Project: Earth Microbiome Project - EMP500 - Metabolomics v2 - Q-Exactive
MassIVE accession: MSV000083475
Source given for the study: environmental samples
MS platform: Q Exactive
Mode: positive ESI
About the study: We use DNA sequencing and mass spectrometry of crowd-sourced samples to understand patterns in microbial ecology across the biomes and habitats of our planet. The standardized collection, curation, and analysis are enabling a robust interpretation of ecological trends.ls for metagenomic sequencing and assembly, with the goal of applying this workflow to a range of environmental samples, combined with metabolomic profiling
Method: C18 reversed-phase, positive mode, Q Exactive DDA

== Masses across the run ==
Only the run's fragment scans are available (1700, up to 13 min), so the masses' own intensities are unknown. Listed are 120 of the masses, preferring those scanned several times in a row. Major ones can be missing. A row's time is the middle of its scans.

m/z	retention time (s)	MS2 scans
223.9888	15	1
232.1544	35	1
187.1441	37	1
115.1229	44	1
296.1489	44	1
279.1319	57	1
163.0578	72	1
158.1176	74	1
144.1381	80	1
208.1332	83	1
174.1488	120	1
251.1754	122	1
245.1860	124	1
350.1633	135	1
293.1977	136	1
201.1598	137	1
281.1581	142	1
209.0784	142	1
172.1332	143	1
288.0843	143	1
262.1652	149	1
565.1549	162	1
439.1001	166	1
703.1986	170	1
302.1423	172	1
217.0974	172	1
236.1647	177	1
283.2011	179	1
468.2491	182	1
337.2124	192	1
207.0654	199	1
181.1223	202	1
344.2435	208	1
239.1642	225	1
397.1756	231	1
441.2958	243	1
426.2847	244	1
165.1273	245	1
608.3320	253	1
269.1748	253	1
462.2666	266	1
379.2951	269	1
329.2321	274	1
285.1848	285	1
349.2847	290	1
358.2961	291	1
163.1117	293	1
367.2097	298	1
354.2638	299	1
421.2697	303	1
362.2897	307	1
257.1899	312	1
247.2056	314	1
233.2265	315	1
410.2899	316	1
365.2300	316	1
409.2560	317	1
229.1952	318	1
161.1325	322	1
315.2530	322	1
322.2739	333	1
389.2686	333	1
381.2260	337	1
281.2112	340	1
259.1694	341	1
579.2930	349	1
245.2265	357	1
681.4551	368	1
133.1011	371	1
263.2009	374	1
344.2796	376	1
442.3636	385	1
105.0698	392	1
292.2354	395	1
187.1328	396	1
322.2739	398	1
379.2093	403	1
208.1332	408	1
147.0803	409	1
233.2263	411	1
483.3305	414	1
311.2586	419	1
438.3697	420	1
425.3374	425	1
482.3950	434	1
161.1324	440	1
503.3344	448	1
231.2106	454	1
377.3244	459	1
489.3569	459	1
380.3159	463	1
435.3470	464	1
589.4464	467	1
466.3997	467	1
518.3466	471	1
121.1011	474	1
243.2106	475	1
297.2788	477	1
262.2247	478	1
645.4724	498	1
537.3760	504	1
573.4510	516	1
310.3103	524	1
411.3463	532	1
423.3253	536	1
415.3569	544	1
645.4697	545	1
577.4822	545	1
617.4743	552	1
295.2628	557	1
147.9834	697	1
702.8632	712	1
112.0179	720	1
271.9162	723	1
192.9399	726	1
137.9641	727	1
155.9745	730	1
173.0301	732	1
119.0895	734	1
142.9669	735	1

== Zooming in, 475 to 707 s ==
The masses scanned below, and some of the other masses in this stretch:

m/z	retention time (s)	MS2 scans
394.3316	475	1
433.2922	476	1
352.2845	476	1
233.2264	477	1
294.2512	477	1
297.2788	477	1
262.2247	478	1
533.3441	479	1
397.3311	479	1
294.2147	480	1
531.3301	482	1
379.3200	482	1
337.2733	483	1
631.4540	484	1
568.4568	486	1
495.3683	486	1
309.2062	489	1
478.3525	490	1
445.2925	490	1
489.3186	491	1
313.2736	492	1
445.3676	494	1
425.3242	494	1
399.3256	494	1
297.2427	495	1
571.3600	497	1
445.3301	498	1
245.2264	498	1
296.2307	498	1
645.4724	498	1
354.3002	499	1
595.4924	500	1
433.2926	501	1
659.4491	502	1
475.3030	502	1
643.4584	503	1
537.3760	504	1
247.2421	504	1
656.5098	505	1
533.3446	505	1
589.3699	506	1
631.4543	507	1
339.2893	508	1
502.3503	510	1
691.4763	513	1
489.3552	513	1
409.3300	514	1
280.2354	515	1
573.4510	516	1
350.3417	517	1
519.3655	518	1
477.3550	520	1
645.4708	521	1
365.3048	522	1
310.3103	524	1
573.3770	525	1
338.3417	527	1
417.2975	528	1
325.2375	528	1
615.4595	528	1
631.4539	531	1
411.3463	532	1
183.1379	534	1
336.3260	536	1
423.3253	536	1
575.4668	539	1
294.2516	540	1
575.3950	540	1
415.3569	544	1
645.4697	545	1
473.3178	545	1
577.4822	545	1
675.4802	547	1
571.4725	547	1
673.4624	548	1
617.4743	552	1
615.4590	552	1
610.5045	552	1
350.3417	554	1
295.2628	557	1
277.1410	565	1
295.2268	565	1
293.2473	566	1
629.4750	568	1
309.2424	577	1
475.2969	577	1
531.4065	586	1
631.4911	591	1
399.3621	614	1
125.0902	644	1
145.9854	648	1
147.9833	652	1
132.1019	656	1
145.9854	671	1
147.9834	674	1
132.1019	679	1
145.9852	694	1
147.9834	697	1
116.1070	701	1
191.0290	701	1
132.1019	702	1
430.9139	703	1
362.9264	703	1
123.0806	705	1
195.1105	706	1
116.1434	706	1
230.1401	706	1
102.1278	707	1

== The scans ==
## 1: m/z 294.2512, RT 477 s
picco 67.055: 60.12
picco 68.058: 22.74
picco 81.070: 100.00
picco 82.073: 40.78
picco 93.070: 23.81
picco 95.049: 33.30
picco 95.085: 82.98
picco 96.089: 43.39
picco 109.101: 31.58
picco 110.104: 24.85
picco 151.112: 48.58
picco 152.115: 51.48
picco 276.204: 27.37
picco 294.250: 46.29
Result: Best ion formula, uncertain: C19H33O2+. What was isolated is the M+1 isotope of that ion. (p = 0.81)

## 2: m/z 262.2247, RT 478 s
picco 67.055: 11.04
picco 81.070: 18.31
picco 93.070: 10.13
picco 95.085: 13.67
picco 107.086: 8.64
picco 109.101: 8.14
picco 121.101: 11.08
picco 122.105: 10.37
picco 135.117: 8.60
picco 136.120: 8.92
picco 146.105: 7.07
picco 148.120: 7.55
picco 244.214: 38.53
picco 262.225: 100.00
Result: Ion formula C18H29O+; adduct and structure open. What was isolated is the M+1 isotope of that ion.

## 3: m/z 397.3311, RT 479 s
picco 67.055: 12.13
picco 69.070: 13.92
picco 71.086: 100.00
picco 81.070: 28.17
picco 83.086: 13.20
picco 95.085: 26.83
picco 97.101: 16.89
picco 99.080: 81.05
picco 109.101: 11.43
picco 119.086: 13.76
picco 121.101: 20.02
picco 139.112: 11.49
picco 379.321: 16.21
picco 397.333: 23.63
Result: Best ion formula, uncertain: C24H45O4+. This scan alone may not settle the call. (p = 0.79).
Annotated peaks:
397.333: C24H45O4+ precursor
379.321: C24H43O3+ (loss of H2O)
139.112: C9H15O+
119.086: C9H11+
109.101: C8H13+
99.080: C6H11O+
97.101: C7H13+
95.085: C7H11+
83.086: C6H11+
81.070: C6H9+
71.086: C5H11+
69.070: C5H9+
67.055: C5H7+

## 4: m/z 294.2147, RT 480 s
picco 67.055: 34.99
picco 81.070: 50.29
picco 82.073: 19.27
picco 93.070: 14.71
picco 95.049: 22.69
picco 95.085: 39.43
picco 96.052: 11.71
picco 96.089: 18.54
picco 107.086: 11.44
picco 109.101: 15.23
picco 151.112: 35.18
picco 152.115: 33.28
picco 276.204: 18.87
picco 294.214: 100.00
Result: Ion formula C18H29O3+; adduct and structure open. What was isolated is the M+1 isotope of that ion. (p = 0.97)

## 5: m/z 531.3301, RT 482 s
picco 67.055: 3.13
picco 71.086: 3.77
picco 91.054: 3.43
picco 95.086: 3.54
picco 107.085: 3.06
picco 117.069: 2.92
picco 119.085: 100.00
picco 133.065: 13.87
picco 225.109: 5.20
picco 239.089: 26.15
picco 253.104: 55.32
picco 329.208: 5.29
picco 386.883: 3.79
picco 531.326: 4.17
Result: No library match. Candidate ion formulas, none certain: C29H48NaO7+, score 0.16. Low-mass fragments fit 119.085 C9H11+.

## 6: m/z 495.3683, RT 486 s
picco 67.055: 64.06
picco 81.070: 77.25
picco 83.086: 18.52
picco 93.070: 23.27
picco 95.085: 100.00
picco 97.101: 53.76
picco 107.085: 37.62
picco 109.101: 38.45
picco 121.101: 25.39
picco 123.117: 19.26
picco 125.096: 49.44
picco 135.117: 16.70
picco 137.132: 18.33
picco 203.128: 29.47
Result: Best ion formula, uncertain: C29H51O6+.
Annotated peaks:
203.128: C10H19O4+
137.132: C10H17+
135.117: C10H15+
125.096: C8H13O+
123.117: C9H15+
109.101: C8H13+
107.085: C8H11+
97.101: C7H13+
95.085: C7H11+
93.070: C7H9+
83.086: C6H11+
81.070: C6H9+
67.055: C5H7+

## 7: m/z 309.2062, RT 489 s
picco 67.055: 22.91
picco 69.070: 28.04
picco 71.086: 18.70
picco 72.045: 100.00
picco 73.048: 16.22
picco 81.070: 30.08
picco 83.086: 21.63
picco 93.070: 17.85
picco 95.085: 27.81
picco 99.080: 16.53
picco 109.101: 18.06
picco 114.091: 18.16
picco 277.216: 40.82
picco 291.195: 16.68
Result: Best ion formula, uncertain: C18H29O4+. (p = 0.80).
Annotated peaks:
291.195: C18H27O3+ (loss of H2O)
109.101: C8H13+
99.080: C6H11O+
95.085: C7H11+
93.070: C7H9+
83.086: C6H11+
81.070: C6H9+
71.086: C5H11+
69.070: C5H9+
67.055: C5H7+

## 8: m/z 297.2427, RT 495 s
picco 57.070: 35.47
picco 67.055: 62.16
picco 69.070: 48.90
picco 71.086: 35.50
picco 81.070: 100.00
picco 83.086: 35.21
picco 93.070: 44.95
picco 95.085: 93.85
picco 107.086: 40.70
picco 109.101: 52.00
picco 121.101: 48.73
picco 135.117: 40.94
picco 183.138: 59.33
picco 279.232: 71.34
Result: A weak lead: FA 18:1;O2, C18H34O4, [M+H-H2O]+. (p = 0.53).
Annotated peaks:
279.232: C18H31O2+ (loss of H2O)
183.138: C11H19O2+ (loss of C7H14O)
135.117: C10H15+ (loss of C8H18O3)
109.101: C8H13+ (loss of C10H20O3)
107.086: C8H11+ (loss of C10H22O3)
95.085: C7H11+
93.070: C7H9+
83.086: C6H11+
81.070: C6H9+
71.086: C5H11+
69.070: C5H9+
67.055: C5H7+
57.070: C4H9+

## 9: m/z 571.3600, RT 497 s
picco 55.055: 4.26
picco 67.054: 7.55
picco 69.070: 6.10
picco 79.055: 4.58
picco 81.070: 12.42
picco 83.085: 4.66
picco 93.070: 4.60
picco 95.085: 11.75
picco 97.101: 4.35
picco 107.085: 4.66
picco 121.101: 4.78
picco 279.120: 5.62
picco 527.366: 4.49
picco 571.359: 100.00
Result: Best ion formula, uncertain: C32H52NaO7+. (p = 0.53).
Annotated peaks:
571.359: C32H52NaO7+ precursor
279.120: C13H20NaO5+
107.085: C8H11+
97.101: C7H13+
95.085: C7H11+
93.070: C7H9+
83.085: C6H11+
81.070: C6H9+
79.055: C6H7+
69.070: C5H9+
67.054: C5H7+
55.055: C4H7+

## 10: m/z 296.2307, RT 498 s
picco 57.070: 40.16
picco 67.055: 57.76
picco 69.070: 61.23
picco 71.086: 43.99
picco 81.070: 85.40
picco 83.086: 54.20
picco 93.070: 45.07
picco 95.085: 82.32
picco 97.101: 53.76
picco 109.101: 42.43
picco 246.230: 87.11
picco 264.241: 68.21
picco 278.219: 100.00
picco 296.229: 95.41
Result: Best ion formula, uncertain: C18H31O3+. What was isolated is the M+1 isotope of that ion. (p = 0.88)

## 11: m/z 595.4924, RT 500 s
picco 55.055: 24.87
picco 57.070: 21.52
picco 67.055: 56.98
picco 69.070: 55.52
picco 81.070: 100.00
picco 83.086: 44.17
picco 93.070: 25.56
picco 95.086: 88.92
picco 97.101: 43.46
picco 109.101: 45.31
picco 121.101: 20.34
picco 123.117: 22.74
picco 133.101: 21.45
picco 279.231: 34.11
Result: Best ion formula, uncertain: C36H67O6+.
Annotated peaks:
279.231: C18H31O2+
123.117: C9H15+
109.101: C8H13+
97.101: C7H13+
95.086: C7H11+
93.070: C7H9+
83.086: C6H11+
81.070: C6H9+
69.070: C5H9+
67.055: C5H7+
57.070: C4H9+
55.055: C4H7+

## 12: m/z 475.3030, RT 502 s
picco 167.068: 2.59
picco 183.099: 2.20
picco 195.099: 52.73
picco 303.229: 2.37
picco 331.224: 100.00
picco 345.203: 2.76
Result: Best ion formula, uncertain: C26H44NaO6+. (p = 0.55).
Annotated peaks:
331.224: C19H32NaO3+ (loss of C7H12O3)
195.099: C9H16NaO3+

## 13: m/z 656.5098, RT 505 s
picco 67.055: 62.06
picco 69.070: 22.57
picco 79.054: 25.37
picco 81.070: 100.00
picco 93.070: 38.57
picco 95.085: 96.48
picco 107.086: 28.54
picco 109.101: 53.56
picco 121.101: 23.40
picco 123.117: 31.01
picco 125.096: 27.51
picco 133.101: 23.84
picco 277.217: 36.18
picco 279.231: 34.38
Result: Likely formula C37H66O8 ([M+NH4]+, ion C37H70NO8+). (p = 0.76).
Annotated peaks:
279.231: C18H31O2+
277.217: C18H29O2+
125.096: C8H13O+
123.117: C9H15+
109.101: C8H13+
107.086: C8H11+
95.085: C7H11+
93.070: C7H9+
81.070: C6H9+
79.054: C6H7+
69.070: C5H9+
67.055: C5H7+

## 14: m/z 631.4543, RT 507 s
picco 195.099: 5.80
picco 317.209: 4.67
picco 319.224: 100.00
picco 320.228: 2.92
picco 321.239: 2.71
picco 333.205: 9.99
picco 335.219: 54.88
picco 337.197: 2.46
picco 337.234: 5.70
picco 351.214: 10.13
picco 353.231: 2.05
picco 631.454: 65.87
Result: Likely formula C36H64O7 ([M+Na]+, ion C36H64NaO7+). (p = 0.83).
Annotated peaks:
631.454: C36H64NaO7+ precursor
351.214: C18H32NaO5+
335.219: C18H32NaO4+
333.205: C20H29O4+
319.224: C18H32NaO3+
317.209: C18H30NaO3+
195.099: C9H16NaO3+

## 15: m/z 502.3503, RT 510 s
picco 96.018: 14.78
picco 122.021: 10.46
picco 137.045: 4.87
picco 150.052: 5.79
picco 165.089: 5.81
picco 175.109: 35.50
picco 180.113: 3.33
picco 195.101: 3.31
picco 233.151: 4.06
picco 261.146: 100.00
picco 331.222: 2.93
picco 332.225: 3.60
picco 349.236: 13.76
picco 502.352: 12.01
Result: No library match. Candidate ion formulas, none certain: C28H49NNaO5+, score 0.11.

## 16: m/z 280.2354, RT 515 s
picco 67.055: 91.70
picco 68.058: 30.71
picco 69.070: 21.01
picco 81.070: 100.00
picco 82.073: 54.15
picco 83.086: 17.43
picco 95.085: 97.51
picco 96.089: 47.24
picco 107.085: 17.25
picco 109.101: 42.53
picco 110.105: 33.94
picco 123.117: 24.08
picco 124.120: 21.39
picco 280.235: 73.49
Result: Ion formula C18H31O2+; adduct and structure open. (p = 0.98) Class: Fatty Acyls. What was isolated is the M+1 isotope of that ion.

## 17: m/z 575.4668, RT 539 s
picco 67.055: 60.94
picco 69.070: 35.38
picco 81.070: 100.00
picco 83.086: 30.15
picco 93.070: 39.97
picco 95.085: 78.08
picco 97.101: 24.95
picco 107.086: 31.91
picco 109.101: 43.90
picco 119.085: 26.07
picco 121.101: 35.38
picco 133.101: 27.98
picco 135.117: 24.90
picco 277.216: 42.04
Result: Best ion formula, uncertain: C36H63O5+.
Annotated peaks:
277.216: C18H29O2+
135.117: C10H15+
119.085: C9H11+
109.101: C8H13+
107.086: C8H11+
97.101: C7H13+
95.085: C7H11+
93.070: C7H9+
83.086: C6H11+
81.070: C6H9+
69.070: C5H9+
67.055: C5H7+

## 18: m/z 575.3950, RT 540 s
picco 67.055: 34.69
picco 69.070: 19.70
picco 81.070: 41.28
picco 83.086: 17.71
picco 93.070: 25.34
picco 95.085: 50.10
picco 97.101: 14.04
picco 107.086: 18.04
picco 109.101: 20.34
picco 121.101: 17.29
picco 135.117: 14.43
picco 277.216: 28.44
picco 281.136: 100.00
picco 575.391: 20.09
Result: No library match. Formula: undetermined. Low-mass fragments fit 135.117 C10H15+, 109.101 C8H13+, 107.086 C8H11+, 97.101 C7H13+, 95.085 C7H11+, 93.070 C7H9+, 83.086 C6H11+, 81.070 C6H9+, 69.070 C5H9+, 67.055 C5H7+.

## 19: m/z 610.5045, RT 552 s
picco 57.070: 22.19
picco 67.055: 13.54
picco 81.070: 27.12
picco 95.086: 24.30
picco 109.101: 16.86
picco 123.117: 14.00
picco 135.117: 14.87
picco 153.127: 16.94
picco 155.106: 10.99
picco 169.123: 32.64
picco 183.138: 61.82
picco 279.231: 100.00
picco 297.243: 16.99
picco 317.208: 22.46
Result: Best ion formula, uncertain: C36H68NO6+. (p = 0.89).
Annotated peaks:
279.231: C18H31O2+
183.138: C11H19O2+
169.123: C10H17O2+
155.106: C9H15O2+
153.127: C10H17O+
135.117: C10H15+
123.117: C9H15+
109.101: C8H13+
95.086: C7H11+
81.070: C6H9+
67.055: C5H7+
57.070: C4H9+

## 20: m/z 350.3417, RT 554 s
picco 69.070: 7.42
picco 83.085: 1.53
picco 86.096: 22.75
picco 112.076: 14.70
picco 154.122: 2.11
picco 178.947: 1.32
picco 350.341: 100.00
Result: A weak lead: FA 18:1 amide of piperidine, C23H43NO, [M+H]+. (p = 0.50).
Annotated peaks:
350.341: C23H44NO+ precursor
154.122: C9H16NO+ (loss of C14H28)
112.076: C6H10NO+
86.096: C5H12N+
83.085: C6H11+
69.070: C5H9+

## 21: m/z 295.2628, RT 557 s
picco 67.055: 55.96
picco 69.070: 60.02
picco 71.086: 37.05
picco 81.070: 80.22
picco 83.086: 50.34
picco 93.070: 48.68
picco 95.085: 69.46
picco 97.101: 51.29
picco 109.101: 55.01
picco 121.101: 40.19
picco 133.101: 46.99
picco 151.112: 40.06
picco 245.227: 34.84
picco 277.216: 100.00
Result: Ion formula C19H35O2+; adduct and structure open. (p = 1.00). Class: Fatty Acyls.
Annotated peaks:
245.227: C18H29+
151.112: C10H15O+ (loss of C9H20O)
109.101: C8H13+ (loss of C11H22O2)
97.101: C7H13+ (loss of C12H22O2)
95.085: C7H11+
93.070: C7H9+
83.086: C6H11+
81.070: C6H9+
71.086: C5H11+
69.070: C5H9+
67.055: C5H7+

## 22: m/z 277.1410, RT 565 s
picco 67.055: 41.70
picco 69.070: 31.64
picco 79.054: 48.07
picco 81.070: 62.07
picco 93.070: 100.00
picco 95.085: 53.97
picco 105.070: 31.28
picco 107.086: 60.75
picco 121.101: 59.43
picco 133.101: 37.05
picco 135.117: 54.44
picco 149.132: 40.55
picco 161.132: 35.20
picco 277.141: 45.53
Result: Likely formula C14H22O4 ([M+Na]+, ion C14H22NaO4+). (p = 0.88).
Annotated peaks:
277.141: C14H22NaO4+ precursor
161.132: C12H17+ (loss of C2H5NaO4)
149.132: C11H17+ (loss of C3H5NaO4)
135.117: C10H15+ (loss of C4H7NaO4)
107.086: C8H11+ (loss of C6H11NaO4)
105.070: C8H9+ (loss of C6H13NaO4)
95.085: C7H11+ (loss of C7H11NaO4)
93.070: C7H9+ (loss of C7H13NaO4)
81.070: C6H9+ (loss of C8H13NaO4)
79.054: C6H7+ (loss of C8H15NaO4)
69.070: C5H9+
67.055: C5H7+

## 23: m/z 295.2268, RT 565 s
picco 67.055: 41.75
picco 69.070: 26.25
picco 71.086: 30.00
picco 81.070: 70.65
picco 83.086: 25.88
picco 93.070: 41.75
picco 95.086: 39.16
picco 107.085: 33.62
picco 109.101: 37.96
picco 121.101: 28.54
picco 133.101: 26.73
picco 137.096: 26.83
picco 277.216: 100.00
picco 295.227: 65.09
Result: A weak lead: FA 18:3;O, C18H30O3, [M+H]+. (p = 0.54).
Annotated peaks:
295.227: C18H31O3+ precursor
277.216: C18H29O2+ (loss of H2O)
137.096: C9H13O+ (loss of C9H18O2)
109.101: C8H13+ (loss of C10H18O3)
107.085: C8H11+ (loss of C10H20O3)
95.086: C7H11+
93.070: C7H9+
83.086: C6H11+
81.070: C6H9+
71.086: C5H11+
69.070: C5H9+
67.055: C5H7+

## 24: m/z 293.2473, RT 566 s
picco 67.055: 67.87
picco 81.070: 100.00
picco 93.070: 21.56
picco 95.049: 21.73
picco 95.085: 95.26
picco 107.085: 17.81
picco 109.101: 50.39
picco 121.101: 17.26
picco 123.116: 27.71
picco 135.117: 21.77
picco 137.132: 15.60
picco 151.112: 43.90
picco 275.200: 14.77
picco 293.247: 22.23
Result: A weak lead: FA 18:3 methyl ester, C19H32O2, [M+H]+. (p = 0.58).
Annotated peaks:
293.247: C19H33O2+ precursor
151.112: C10H15O+ (loss of C9H18O)
137.132: C10H17+ (loss of C9H16O2)
135.117: C10H15+ (loss of C9H18O2)
123.116: C9H15+ (loss of C10H18O2)
109.101: C8H13+ (loss of C11H20O2)
107.085: C8H11+ (loss of C11H22O2)
95.085: C7H11+ (loss of C12H22O2)
95.049: C6H7O+ (loss of C13H26O)
93.070: C7H9+
81.070: C6H9+
67.055: C5H7+

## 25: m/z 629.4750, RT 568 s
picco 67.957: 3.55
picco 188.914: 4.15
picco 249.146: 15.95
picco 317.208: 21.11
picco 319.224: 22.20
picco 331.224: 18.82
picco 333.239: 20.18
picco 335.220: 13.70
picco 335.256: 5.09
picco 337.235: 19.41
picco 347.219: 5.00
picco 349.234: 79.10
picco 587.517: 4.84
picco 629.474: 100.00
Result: Best ion formula, uncertain: C37H66NaO6+. Another ion of the same compound would help confirm this. (p = 0.53).
Annotated peaks:
629.474: C37H66NaO6+ precursor
349.234: C19H34NaO4+
347.219: C19H32NaO4+
337.235: C18H34NaO4+
335.256: C19H36NaO3+
335.220: C18H32NaO4+
333.239: C19H34NaO3+
331.224: C19H32NaO3+
319.224: C18H32NaO3+
317.208: C18H30NaO3+
249.146: C13H22NaO3+

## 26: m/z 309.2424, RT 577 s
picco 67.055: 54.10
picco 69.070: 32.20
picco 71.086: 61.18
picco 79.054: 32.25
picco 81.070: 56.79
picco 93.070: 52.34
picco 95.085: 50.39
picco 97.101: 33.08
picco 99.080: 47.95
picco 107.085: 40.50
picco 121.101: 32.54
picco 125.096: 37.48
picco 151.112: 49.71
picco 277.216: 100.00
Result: A weak lead: FA 18:3;O methyl ester, C19H32O3, [M+H]+. (p = 0.63).
Annotated peaks:
277.216: C18H29O2+ (loss of CH4O)
151.112: C10H15O+ (loss of C9H18O2)
125.096: C8H13O+ (loss of C11H20O2)
107.085: C8H11+
99.080: C6H11O+
97.101: C7H13+
95.085: C7H11+
93.070: C7H9+
81.070: C6H9+
79.054: C6H7+
71.086: C5H11+
69.070: C5H9+
67.055: C5H7+

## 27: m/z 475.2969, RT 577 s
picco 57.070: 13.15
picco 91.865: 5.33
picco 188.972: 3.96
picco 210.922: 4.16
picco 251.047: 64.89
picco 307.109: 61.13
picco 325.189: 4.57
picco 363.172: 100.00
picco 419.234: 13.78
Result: Tentatively bis(2,4-ditert-butylphenyl) hydrogen phosphate, CC(C)(C)c1ccc(OP(=O)(O)Oc2ccc(C(C)(C)C)cc2C(C)(C)C)c(C(C)(C)C)c1 (C28H43O4P, [M+H]+). (p = 0.59). Class: Organic phosphoric acids and derivatives.
Structure candidates for C28H43O4P [M+H]+, most likely first:
bis(2,4-ditert-butylphenyl) hydrogen phosphate, CC(C)(C)c1ccc(OP(=O)(O)Oc2ccc(C(C)(C)C)cc2C(C)(C)C)c(C(C)(C)C)c1 59%
not listed 41%
Annotated peaks:
419.234: C24H36O4P+ (loss of C4H8)
363.172: C20H28O4P+ (loss of C8H16)
307.109: C16H20O4P+ (loss of C12H24)
251.047: C12H12O4P+
57.070: C4H9+

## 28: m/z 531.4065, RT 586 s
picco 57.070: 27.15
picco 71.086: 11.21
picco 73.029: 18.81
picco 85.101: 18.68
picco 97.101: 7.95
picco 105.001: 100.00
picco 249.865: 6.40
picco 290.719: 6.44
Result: Likely CCCCCCCCCCCCOC(=O)CCSCCC(=O)OCCCCCCC(O)CCCCC or a close isomer (C30H58O5S, [M+H]+). (p = 0.84). Class: Carboxylic acids and derivatives.
Annotated peaks:
105.001: C3H5O2S+
97.101: C7H13+
85.101: C6H13+
73.029: C3H5O2+
71.086: C5H11+
57.070: C4H9+

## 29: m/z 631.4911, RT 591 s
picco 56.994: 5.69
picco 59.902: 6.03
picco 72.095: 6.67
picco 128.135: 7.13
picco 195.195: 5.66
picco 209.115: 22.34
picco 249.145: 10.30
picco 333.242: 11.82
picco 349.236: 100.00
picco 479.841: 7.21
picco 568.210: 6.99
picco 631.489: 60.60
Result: Best ion formula, uncertain: C37H68NaO6+. This scan alone may not settle the call. (p = 0.80).
Annotated peaks:
631.489: C37H68NaO6+ precursor
349.236: C19H34NaO4+
333.242: C21H33O3+
249.145: C13H22NaO3+
209.115: C10H18NaO3+
56.994: H2NaO2+

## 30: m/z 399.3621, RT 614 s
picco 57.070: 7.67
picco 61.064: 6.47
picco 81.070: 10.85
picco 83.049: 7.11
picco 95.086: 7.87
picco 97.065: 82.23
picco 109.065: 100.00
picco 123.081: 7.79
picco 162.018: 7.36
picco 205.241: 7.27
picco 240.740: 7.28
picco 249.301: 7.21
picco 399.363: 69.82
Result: [M+H]+ of C28H46O; a weak lead is CCC(C)CCCC(C)C1CCC2C3CCC4=CC(=O)CCC4(C)C3CCC12C or something close to it. (p = 0.50). Class: Steroids and steroid derivatives.
Annotated peaks:
399.363: C28H47O+ precursor
123.081: C8H11O+
109.065: C7H9O+
97.065: C6H9O+
95.086: C7H11+
83.049: C5H7O+
81.070: C6H9+
61.064: C3H9O+
57.070: C4H9+

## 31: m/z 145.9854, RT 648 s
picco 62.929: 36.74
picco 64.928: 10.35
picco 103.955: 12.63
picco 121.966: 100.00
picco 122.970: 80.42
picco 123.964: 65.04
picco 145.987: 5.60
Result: Likely inorganic or metal-containing ion. (p = 0.80)

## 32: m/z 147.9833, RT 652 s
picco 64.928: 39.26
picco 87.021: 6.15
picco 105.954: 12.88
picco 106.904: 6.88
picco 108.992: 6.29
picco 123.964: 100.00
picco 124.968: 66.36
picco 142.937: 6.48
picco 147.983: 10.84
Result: Likely inorganic or metal-containing ion. (p = 0.80)

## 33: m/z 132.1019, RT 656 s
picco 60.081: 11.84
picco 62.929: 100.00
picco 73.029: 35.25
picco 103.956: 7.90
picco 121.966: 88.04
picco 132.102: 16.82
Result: Likely formula C6H14NO2 ([M]+, ion C6H14NO2+). Much of the strong signal is not assigned to this ion.

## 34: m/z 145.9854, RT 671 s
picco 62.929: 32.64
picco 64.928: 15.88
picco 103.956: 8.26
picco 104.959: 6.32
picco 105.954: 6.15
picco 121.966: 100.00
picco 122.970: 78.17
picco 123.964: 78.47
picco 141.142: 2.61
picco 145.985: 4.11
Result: Likely inorganic or metal-containing ion. (p = 0.80)

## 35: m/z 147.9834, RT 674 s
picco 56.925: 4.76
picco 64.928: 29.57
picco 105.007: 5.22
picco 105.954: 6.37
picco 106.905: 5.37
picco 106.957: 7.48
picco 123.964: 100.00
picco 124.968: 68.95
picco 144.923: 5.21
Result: Likely inorganic or metal-containing ion. (p = 0.80)

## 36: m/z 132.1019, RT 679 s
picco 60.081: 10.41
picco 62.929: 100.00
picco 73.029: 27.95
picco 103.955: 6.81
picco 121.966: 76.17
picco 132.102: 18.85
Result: Likely formula C6H14NO2 ([M]+, ion C6H14NO2+). Much of the strong signal is not assigned to this ion.

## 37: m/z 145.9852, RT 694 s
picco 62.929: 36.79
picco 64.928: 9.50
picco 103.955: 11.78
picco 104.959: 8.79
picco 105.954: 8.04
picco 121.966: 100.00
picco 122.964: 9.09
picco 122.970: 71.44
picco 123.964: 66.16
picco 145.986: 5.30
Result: Likely inorganic or metal-containing ion. (p = 0.80)

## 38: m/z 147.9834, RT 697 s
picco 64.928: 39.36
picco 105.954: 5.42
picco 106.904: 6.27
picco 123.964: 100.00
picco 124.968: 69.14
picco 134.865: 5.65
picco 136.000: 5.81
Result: Likely inorganic or metal-containing ion. (p = 0.80)

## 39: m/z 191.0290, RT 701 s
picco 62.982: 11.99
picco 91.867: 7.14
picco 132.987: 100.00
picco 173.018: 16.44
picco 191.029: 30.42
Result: Likely inorganic or metal-containing ion. (p = 0.80)

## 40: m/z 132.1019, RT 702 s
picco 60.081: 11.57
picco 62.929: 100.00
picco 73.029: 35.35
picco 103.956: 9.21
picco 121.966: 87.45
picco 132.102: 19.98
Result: Likely formula C6H14NO2 ([M]+, ion C6H14NO2+). Much of the strong signal is not assigned to this ion.

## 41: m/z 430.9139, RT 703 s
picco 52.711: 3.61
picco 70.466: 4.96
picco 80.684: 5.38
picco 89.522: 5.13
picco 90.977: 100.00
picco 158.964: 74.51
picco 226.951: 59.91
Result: Likely salt cluster ion. (p = 0.84)

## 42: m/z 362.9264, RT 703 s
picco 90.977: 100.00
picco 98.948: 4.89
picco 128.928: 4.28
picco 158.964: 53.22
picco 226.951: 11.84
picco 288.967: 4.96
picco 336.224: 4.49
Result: Likely salt cluster ion. (p = 0.94)

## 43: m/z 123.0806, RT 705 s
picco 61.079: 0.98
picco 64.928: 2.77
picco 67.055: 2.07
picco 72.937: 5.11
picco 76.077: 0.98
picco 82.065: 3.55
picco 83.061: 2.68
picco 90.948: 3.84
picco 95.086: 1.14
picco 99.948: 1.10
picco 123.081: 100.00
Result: Best ion formula, uncertain: C8H11O+.

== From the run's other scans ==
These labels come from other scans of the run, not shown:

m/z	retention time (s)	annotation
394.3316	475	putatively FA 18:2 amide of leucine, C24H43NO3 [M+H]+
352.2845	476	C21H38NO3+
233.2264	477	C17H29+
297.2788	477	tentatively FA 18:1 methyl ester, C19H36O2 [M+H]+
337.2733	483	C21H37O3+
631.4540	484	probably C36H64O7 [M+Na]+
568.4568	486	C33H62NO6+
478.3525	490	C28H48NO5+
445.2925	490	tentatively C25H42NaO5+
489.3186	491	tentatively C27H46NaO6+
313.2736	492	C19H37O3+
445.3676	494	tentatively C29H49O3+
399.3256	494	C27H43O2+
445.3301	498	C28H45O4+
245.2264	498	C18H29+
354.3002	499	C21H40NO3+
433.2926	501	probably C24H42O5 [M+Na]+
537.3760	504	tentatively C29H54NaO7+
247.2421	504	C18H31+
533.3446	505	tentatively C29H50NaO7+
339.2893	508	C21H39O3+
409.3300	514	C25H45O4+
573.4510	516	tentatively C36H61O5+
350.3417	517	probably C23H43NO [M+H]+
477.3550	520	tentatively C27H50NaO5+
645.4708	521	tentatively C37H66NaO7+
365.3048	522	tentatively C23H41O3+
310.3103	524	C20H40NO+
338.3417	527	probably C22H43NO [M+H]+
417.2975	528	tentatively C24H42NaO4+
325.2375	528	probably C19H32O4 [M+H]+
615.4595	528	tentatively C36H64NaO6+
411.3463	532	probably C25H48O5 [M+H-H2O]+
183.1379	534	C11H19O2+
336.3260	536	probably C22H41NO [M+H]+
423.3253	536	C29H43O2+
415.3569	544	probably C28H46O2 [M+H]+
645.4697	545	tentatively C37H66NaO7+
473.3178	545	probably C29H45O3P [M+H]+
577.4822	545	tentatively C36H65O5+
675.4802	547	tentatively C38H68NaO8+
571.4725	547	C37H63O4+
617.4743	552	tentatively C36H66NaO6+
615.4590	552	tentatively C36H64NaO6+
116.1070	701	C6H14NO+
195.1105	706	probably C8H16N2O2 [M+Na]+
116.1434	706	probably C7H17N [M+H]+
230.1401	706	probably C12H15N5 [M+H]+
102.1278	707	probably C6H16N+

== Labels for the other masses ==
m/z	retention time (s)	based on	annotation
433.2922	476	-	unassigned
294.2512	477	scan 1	perhaps an isotope peak of C19H33O2+
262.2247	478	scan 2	perhaps an isotope peak of C18H29O+
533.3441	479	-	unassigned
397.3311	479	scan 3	tentatively C24H45O4+
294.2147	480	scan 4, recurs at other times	perhaps an isotope peak of C18H29O3+ (perhaps background, or a peak's tail)
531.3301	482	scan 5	unassigned
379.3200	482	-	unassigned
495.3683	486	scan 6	tentatively C29H51O6+
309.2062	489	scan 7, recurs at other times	tentatively C18H29O4+ (perhaps background, or a peak's tail)
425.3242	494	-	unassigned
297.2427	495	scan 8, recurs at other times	tentatively FA 18:1;O2, C18H34O4 [M+H-H2O]+ (perhaps background, or a peak's tail)
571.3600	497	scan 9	tentatively C32H52NaO7+
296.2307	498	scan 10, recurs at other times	perhaps an isotope peak of C18H31O3+ (perhaps background, or a peak's tail)
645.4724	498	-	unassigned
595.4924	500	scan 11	tentatively C36H67O6+
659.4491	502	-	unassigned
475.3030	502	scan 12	tentatively C26H44NaO6+
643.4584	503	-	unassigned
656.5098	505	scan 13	probably C37H66O8 [M+NH4]+
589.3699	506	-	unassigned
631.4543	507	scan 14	probably C36H64O7 [M+Na]+
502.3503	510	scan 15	unassigned
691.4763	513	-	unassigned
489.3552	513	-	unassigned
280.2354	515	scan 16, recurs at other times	perhaps an isotope peak of C18H31O2+ (perhaps background, or a peak's tail)
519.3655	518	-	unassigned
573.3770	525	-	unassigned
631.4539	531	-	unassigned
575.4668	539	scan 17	tentatively C36H63O5+
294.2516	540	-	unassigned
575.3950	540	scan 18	unassigned
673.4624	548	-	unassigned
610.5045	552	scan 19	tentatively C36H68NO6+
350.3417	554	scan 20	tentatively FA 18:1 amide of piperidine, C23H43NO [M+H]+
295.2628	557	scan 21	C19H35O2+
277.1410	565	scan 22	probably C14H22O4 [M+Na]+
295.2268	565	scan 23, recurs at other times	tentatively FA 18:3;O, C18H30O3 [M+H]+ (perhaps background, or a peak's tail)
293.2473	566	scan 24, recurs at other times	tentatively FA 18:3 methyl ester, C19H32O2 [M+H]+ (perhaps background, or a peak's tail)
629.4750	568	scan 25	tentatively C37H66NaO6+
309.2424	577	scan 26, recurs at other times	tentatively FA 18:3;O methyl ester, C19H32O3 [M+H]+ (perhaps background, or a peak's tail)
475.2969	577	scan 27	tentatively bis(2,4-ditert-butylphenyl) hydrogen phosphate, C28H43O4P [M+H]+, usually a lab contaminant
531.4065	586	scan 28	likely CCCCCCCCCCCCOC(=O)CCSCCC(=O)OCCCCCCC(O)CCCCC or an isomer, C30H58O5S [M+H]+, usually a lab contaminant
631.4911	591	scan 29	tentatively C37H68NaO6+
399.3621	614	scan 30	tentatively CCC(C)CCCC(C)C1CCC2C3CCC4=CC(=O)CCC4(C)C3CCC12C or an isomer, C28H46O [M+H]+
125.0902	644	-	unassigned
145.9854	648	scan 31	probably an inorganic or metal-containing ion
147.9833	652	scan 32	probably an inorganic or metal-containing ion
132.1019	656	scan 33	probably C6H14NO2 [M]+ (the spectrum may be mixed)
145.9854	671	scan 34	probably an inorganic or metal-containing ion
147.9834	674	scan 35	probably an inorganic or metal-containing ion
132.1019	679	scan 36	probably C6H14NO2 [M]+ (the spectrum may be mixed)
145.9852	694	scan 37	probably an inorganic or metal-containing ion
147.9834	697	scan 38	probably an inorganic or metal-containing ion
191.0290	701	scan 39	probably an inorganic or metal-containing ion
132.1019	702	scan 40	probably C6H14NO2 [M]+ (the spectrum may be mixed)
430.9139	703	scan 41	probably a salt cluster ion
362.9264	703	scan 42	probably a salt cluster ion
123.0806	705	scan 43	tentatively C8H11O+